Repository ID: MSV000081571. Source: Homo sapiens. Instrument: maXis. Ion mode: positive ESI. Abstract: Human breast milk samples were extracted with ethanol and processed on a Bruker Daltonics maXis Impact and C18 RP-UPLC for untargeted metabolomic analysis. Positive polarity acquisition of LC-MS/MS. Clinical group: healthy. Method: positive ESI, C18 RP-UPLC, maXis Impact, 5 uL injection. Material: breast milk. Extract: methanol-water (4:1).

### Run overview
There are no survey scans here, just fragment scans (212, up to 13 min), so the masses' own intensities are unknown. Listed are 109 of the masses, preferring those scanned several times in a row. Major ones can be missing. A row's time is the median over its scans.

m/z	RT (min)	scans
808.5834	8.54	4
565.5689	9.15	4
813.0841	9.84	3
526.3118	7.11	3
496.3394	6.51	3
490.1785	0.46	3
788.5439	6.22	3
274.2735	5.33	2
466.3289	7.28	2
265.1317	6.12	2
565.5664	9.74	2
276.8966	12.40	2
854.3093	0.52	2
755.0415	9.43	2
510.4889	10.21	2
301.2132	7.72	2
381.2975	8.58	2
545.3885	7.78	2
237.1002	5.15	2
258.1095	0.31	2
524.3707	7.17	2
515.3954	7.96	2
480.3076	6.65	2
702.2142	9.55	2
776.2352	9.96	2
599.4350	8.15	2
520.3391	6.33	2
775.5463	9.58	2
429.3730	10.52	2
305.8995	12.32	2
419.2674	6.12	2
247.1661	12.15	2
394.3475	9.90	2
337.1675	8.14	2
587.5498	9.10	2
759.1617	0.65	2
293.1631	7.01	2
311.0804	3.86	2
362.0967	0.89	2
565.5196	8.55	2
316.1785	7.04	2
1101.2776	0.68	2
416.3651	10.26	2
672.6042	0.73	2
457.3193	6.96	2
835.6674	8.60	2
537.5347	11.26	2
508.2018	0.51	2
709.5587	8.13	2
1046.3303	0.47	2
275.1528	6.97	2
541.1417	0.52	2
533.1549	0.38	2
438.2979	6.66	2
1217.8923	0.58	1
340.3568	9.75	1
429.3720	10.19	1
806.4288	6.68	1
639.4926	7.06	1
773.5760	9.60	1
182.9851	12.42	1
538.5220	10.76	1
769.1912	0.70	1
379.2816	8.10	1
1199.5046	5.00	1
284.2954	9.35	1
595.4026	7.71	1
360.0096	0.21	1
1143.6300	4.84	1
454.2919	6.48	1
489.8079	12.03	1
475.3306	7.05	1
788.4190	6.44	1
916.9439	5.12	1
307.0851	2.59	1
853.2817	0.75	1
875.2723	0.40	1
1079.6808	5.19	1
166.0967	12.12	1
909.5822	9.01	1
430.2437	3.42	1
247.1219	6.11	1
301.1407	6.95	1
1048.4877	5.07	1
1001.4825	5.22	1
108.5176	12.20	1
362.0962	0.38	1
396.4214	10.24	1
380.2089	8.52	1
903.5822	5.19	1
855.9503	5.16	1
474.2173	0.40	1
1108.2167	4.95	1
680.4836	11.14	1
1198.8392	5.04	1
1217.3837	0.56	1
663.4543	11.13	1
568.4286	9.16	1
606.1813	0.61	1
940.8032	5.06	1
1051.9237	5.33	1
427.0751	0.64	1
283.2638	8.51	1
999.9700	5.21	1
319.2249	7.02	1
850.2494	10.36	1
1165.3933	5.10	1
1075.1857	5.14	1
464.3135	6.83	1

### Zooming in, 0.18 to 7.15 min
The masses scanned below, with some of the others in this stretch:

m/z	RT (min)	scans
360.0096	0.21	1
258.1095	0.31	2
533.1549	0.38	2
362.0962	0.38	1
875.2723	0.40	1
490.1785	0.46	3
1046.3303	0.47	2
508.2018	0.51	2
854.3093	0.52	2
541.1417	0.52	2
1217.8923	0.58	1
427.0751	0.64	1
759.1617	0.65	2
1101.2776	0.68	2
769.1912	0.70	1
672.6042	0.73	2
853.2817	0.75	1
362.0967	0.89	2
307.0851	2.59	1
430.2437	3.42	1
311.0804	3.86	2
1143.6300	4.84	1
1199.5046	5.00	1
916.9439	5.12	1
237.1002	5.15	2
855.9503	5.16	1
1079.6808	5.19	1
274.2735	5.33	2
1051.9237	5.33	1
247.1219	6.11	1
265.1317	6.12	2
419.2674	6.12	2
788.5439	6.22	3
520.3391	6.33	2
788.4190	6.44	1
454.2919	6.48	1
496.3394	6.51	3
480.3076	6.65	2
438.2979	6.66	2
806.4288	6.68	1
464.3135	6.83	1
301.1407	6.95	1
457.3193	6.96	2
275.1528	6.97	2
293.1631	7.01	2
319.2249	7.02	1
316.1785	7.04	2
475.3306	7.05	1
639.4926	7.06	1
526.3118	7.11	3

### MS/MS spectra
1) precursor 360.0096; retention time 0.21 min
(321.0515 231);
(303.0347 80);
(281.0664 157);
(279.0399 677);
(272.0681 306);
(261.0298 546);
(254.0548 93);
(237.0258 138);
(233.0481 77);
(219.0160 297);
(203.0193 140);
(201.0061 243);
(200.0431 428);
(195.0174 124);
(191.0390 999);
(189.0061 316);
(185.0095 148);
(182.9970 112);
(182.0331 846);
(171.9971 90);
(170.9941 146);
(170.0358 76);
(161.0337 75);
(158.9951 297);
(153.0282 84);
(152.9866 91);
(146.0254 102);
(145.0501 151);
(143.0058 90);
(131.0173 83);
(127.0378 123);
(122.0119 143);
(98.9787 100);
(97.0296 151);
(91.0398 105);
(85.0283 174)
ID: Fragments with one fitting formula: 85.0283 C4H5O2+.

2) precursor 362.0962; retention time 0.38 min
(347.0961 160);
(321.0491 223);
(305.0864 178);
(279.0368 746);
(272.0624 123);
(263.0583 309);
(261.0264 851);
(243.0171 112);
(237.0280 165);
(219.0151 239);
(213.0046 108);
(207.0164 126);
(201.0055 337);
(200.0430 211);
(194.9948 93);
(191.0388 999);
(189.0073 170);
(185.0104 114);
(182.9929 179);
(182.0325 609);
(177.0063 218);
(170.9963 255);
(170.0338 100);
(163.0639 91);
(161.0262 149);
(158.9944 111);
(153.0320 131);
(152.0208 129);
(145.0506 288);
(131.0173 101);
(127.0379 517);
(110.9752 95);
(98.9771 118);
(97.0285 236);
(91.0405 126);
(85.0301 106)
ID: Losses from the precursor: C6H10O5 to 200.0430, C6H12O6 to 182.0325. Fragments with one fitting formula: 97.0285 C5H5O2+.

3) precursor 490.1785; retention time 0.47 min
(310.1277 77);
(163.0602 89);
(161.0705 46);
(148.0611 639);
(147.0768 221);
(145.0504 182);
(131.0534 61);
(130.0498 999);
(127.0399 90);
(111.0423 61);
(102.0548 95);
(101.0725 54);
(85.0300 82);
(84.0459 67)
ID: Reads as magnesium adduct ion (MgC17H30N4O11+). Confidence 0.56.

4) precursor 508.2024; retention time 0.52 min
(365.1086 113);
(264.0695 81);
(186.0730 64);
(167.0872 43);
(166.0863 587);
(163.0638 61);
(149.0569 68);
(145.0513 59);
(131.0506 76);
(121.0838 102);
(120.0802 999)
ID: Tentative composition C21H34NO13+. Another ion of the same compound would help confirm this. Confidence 0.51.
Fragment ions:
  365.1086 = C14H21O11+
  166.0863 = C9H12NO2+
  120.0802 = C8H10N+

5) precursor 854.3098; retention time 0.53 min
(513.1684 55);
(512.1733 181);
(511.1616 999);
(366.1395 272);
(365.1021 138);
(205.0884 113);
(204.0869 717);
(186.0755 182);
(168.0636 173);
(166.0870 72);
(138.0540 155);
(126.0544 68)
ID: Tentative composition C32H56NO25+. Confidence 0.86. Likely class: Organooxygen compounds. A better scan would help confirm this.
Fragment ions:
  512.1733 = C20H32O15+•
  366.1395 = C14H24NO10+
  365.1021 = C21H17O6+
  204.0869 = C8H14NO5+
  186.0755 = C8H12NO4+
  166.0870 = C9H12NO2+
  138.0540 = C7H8NO2+
  126.0544 = C6H8NO2+

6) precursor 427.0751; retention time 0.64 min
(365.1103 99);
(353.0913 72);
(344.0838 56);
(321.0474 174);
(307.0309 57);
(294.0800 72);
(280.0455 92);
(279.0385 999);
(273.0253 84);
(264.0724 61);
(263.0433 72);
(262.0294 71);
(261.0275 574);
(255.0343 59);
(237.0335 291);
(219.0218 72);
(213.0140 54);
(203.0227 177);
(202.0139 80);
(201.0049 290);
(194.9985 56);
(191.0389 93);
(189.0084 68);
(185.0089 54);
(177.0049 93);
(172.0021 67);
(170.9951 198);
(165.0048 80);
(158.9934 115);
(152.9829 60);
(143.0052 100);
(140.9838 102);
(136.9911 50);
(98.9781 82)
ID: No confident match or formula.

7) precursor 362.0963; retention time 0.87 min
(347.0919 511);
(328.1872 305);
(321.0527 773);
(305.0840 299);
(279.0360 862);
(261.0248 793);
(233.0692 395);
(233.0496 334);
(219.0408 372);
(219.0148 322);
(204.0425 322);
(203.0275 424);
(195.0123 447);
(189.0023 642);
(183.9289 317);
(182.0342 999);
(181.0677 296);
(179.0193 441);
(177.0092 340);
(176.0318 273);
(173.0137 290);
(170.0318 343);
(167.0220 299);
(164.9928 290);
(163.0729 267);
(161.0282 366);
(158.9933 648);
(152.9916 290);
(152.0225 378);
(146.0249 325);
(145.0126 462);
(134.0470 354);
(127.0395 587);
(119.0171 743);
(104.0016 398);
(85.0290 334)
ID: Fragments with one fitting formula: 127.0395 C6H7O3+, 85.0290 C4H5O2+.

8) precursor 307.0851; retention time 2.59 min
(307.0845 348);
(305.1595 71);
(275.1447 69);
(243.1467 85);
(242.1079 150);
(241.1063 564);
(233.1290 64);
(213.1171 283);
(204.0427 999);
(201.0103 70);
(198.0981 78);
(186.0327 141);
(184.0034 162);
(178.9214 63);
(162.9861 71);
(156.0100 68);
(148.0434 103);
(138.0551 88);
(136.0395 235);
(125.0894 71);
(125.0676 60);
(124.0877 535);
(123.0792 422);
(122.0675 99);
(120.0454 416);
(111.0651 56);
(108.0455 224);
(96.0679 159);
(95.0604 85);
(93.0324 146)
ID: [M+H]+ of C13H14N4O3S, probably Cc1cc(C)nc(NS(=O)(=O)c2ccc(NC=O)cc2)n1. Confidence 0.71. Likely class: Benzene and substituted derivatives.
Fragment ions:
  307.0845 = precursor
  186.0327 = C6H8N3O2S+ (piece *S(=O)(=O)Nc1nc(C)cc(C)n1)
  148.0434 = C5H10NO2S+
  138.0551 = C7H8NO2+
  136.0395 = C7H6NO2+
  123.0792 = C6H9N3+•
  95.0604 = C5H7N2+
Structure candidates for C13H14N4O3S [M+H]+, most likely first:
  Cc1cc(C)nc(NS(=O)(=O)c2ccc(NC=O)cc2)n1 0.71
  none of these 0.29

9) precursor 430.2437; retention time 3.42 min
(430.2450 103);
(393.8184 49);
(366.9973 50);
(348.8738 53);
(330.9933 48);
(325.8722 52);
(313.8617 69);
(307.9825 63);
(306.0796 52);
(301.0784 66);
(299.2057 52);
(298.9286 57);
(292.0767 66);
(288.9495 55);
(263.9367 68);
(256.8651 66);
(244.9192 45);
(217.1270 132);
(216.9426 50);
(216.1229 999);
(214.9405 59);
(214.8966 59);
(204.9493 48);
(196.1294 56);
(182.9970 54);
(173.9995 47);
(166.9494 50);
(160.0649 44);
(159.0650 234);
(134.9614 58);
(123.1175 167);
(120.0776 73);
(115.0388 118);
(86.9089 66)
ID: Tentative composition C21H36NO8+. Confidence 0.54.
Fragment ions:
  430.2450 = precursor
  216.1229 = C10H18NO4+
  159.0650 = C7H11O4+
  123.1175 = C9H15+
  115.0388 = C5H7O3+

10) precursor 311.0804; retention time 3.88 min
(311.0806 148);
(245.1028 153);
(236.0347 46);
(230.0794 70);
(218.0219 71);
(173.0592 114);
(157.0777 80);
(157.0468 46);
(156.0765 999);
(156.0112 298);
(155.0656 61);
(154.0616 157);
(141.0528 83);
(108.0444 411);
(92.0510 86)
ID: [M+H]+ of C12H14N4O4S, probably Sulfadimethoxine, COc1cc(NS(=O)(=O)c2ccc(N)cc2)nc(OC)n1. Confidence 0.78.
Fragment ions:
  311.0806 = precursor
  245.1028 = C12H13N4O2+
  218.0219 = C6H8N3O4S+ (piece *S(=O)(=O)Nc1cc(OC)nc(OC)n1)
  156.0765 = C6H10N3O2+ (piece *Nc1cc(OC)nc(OC)n1)
  156.0112 = C6H6NO2S+ (piece *S(=O)(=O)c1ccc(N)cc1)
  154.0616 = C6H8N3O2+ (piece *Nc1cc(OC)nc(OC)n1)
  108.0444 = C6H6NO+
Structure candidates for C12H14N4O4S [M+H]+, most likely first:
  Sulfadimethoxine, COc1cc(NS(=O)(=O)c2ccc(N)cc2)nc(OC)n1 0.78
  sulphamoprine, COc1cc(OC)nc(NS(=O)(=O)c2ccc(N)cc2)n1 0.09
  Sulfadoxine, COc1ncnc(NS(=O)(=O)c2ccc(N)cc2)c1OC 0.05
  none of these 0.08

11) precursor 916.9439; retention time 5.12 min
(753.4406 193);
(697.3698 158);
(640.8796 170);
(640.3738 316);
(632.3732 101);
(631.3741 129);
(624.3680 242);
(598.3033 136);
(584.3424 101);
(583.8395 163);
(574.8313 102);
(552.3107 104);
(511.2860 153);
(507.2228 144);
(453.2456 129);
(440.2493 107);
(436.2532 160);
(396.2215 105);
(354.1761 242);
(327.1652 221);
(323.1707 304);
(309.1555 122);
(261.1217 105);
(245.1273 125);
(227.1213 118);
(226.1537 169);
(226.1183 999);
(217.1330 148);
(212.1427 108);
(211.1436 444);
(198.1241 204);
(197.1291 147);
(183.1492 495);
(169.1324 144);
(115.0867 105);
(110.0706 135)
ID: Fragments with one fitting formula: 115.0867 C5H11N2O+, 110.0706 C5H8N3+.

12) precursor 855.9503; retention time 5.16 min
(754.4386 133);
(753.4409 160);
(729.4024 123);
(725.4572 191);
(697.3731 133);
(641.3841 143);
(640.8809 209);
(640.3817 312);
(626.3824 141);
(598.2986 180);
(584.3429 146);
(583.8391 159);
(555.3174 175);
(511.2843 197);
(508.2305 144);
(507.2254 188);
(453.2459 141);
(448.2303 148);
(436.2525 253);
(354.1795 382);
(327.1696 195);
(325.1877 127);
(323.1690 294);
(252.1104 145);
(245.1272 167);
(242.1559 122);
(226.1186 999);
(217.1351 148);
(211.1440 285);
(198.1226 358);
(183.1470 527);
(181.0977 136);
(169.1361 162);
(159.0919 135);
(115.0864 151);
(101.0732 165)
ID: Fragments with one fitting formula: 159.0919 C10H11N2+, 115.0864 C5H11N2O+.

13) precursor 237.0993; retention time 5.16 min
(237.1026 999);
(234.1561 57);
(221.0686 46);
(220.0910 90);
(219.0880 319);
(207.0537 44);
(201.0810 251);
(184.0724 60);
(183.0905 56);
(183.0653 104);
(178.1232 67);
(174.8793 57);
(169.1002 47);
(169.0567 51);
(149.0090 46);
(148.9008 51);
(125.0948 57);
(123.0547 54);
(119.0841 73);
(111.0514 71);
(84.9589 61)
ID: Losses from the precursor: H2O to 219.0880. Fragments with one fitting formula: 169.1002 C13H13+.

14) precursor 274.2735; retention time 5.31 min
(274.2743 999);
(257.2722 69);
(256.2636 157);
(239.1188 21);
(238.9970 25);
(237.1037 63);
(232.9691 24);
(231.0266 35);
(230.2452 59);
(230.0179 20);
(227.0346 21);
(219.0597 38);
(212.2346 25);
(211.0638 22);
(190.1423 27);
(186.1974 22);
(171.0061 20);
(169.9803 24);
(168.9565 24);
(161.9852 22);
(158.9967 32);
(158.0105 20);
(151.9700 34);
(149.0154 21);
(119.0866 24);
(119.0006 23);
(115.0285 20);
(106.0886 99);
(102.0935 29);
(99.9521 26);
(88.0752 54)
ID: The ion is C16H36NO2+.

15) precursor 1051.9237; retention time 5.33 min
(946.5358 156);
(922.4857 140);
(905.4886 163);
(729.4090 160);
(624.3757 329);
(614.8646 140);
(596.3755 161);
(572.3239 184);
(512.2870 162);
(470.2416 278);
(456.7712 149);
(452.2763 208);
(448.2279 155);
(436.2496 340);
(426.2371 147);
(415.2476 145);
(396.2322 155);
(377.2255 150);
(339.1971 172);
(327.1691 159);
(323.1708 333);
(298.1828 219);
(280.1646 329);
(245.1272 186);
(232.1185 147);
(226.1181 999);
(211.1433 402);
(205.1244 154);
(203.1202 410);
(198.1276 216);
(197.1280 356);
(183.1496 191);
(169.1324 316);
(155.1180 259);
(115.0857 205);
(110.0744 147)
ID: Fragments with one fitting formula: 155.1180 C8H15N2O+, 115.0857 C5H11N2O+.

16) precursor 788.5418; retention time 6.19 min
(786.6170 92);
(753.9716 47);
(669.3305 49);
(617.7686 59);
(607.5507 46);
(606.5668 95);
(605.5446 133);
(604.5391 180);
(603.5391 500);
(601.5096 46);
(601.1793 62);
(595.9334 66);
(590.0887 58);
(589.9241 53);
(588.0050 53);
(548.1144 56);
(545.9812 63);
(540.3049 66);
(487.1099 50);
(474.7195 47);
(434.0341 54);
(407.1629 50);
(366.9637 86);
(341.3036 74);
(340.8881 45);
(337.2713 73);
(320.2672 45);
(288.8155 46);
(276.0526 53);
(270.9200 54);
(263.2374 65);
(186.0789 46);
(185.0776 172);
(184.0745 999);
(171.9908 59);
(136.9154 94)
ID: Ion C42H79NO10P+, likely [M+H]+ of C42H78NO10P; structure open. Confidence 0.81.
Fragment ions:
  604.5391 = C35H75NO4P+
  341.3036 = C21H41O3+
  263.2374 = C18H31O+

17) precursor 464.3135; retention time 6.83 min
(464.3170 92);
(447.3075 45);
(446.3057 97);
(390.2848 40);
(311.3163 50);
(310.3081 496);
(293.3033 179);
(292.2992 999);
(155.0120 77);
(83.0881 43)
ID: Likely the lipid LPE O-18:2 (C23H46NO6P, [M+H]+). A better scan would help confirm this. Confidence 0.71.
Fragment ions:
  464.3170 = precursor
  292.2992 = C20H38N+

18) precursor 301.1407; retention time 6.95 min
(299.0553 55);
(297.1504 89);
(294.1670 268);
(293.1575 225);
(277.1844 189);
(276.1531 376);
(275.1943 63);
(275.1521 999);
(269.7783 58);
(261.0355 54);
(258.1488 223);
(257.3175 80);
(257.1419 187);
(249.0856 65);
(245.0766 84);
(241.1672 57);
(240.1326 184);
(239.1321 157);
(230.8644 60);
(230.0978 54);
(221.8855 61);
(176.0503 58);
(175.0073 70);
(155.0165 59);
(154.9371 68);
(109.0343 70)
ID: The ion is C16H22NaO4+. Another ion of the same compound would help confirm this. Some main peaks are unassigned, so the spectrum may be mixed.

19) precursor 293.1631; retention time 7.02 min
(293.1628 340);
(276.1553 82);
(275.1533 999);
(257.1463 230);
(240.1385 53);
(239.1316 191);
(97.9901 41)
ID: Tentative formulas, best first: C11H25N4O3S+ 0.25. Losses from the precursor: H2O to 275.1533, 3 H2O to 239.1316.

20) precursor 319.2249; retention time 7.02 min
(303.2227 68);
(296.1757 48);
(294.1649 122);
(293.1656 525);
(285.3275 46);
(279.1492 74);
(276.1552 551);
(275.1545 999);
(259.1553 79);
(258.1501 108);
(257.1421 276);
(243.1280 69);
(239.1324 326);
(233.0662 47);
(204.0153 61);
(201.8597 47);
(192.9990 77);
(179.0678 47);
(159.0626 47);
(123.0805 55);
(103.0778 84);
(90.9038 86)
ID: Tentative composition C18H32NaO3+. Another ion of the same compound would help confirm this. Some main peaks are unassigned, so the spectrum may be mixed.

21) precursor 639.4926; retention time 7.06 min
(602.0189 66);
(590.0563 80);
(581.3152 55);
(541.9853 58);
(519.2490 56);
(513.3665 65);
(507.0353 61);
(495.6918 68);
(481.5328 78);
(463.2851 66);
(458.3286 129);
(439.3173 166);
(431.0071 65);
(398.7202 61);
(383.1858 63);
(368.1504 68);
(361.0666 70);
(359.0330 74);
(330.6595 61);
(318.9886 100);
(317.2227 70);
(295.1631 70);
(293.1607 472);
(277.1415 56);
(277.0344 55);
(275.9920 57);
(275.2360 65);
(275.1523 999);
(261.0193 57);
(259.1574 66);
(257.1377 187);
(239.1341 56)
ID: Tentative formulas, best first: C36H67N2O7+ 0.09.

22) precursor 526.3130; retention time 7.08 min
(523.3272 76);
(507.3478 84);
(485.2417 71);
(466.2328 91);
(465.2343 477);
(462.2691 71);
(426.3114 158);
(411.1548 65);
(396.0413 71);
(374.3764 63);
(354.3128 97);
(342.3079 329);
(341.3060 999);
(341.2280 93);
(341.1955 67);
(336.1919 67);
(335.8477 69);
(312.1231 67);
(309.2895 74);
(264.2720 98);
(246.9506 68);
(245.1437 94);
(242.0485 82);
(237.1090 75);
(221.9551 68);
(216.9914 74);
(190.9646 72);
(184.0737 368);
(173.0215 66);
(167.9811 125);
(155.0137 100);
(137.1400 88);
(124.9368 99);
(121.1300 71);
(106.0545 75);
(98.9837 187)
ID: Tentatively the lipid LPS 18:0 (C24H48NO9P, [M+H]+). Confidence 0.66.
Fragment ions:
  341.3060 = C21H41O3+
  336.1919 = C15H31NO5P+
  184.0737 = C5H15NO4P+
  173.0215 = C3H10O6P+
  98.9837 = H4O4P+

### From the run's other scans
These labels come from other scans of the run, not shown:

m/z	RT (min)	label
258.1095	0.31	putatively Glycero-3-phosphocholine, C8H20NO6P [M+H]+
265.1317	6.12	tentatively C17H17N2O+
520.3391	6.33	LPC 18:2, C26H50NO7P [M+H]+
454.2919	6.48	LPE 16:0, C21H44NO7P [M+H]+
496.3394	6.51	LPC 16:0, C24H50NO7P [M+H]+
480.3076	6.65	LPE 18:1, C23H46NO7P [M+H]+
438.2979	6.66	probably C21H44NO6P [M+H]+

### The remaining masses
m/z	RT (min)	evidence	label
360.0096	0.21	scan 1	not assigned
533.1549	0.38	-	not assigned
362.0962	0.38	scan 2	not assigned
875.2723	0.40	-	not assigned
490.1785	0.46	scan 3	probably a magnesium adduct ion
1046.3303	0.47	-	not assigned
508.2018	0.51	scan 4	tentatively C21H34NO13+
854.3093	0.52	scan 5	tentatively C32H56NO25+
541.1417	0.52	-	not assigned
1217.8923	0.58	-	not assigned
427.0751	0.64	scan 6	not assigned
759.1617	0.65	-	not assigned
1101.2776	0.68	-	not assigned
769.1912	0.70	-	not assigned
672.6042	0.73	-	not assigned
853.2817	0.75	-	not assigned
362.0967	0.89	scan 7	not assigned
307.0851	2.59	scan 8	likely Cc1cc(C)nc(NS(=O)(=O)c2ccc(NC=O)cc2)n1, C13H14N4O3S [M+H]+
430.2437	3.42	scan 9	tentatively C21H36NO8+
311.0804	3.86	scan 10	likely Sulfadimethoxine, C12H14N4O4S [M+H]+, often an added standard
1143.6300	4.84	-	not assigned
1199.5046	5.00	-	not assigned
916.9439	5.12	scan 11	not assigned
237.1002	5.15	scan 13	not assigned
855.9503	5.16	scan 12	not assigned
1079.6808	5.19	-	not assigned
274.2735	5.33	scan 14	probably C16H36NO2+
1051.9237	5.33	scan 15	not assigned
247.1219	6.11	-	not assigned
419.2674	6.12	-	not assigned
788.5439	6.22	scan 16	probably C42H78NO10P [M+H]+
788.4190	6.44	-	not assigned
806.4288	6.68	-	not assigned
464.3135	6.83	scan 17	likely LPE O-18:2, C23H46NO6P [M+H]+
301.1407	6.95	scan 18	probably C16H22NaO4+ (the spectrum may be mixed)
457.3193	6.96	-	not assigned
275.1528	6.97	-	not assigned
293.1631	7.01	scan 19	not assigned
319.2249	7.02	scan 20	tentatively C18H32NaO3+ (the spectrum may be mixed)
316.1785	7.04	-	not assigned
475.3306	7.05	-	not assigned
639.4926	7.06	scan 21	not assigned
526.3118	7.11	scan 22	tentatively LPS 18:0, C24H48NO9P [M+H]+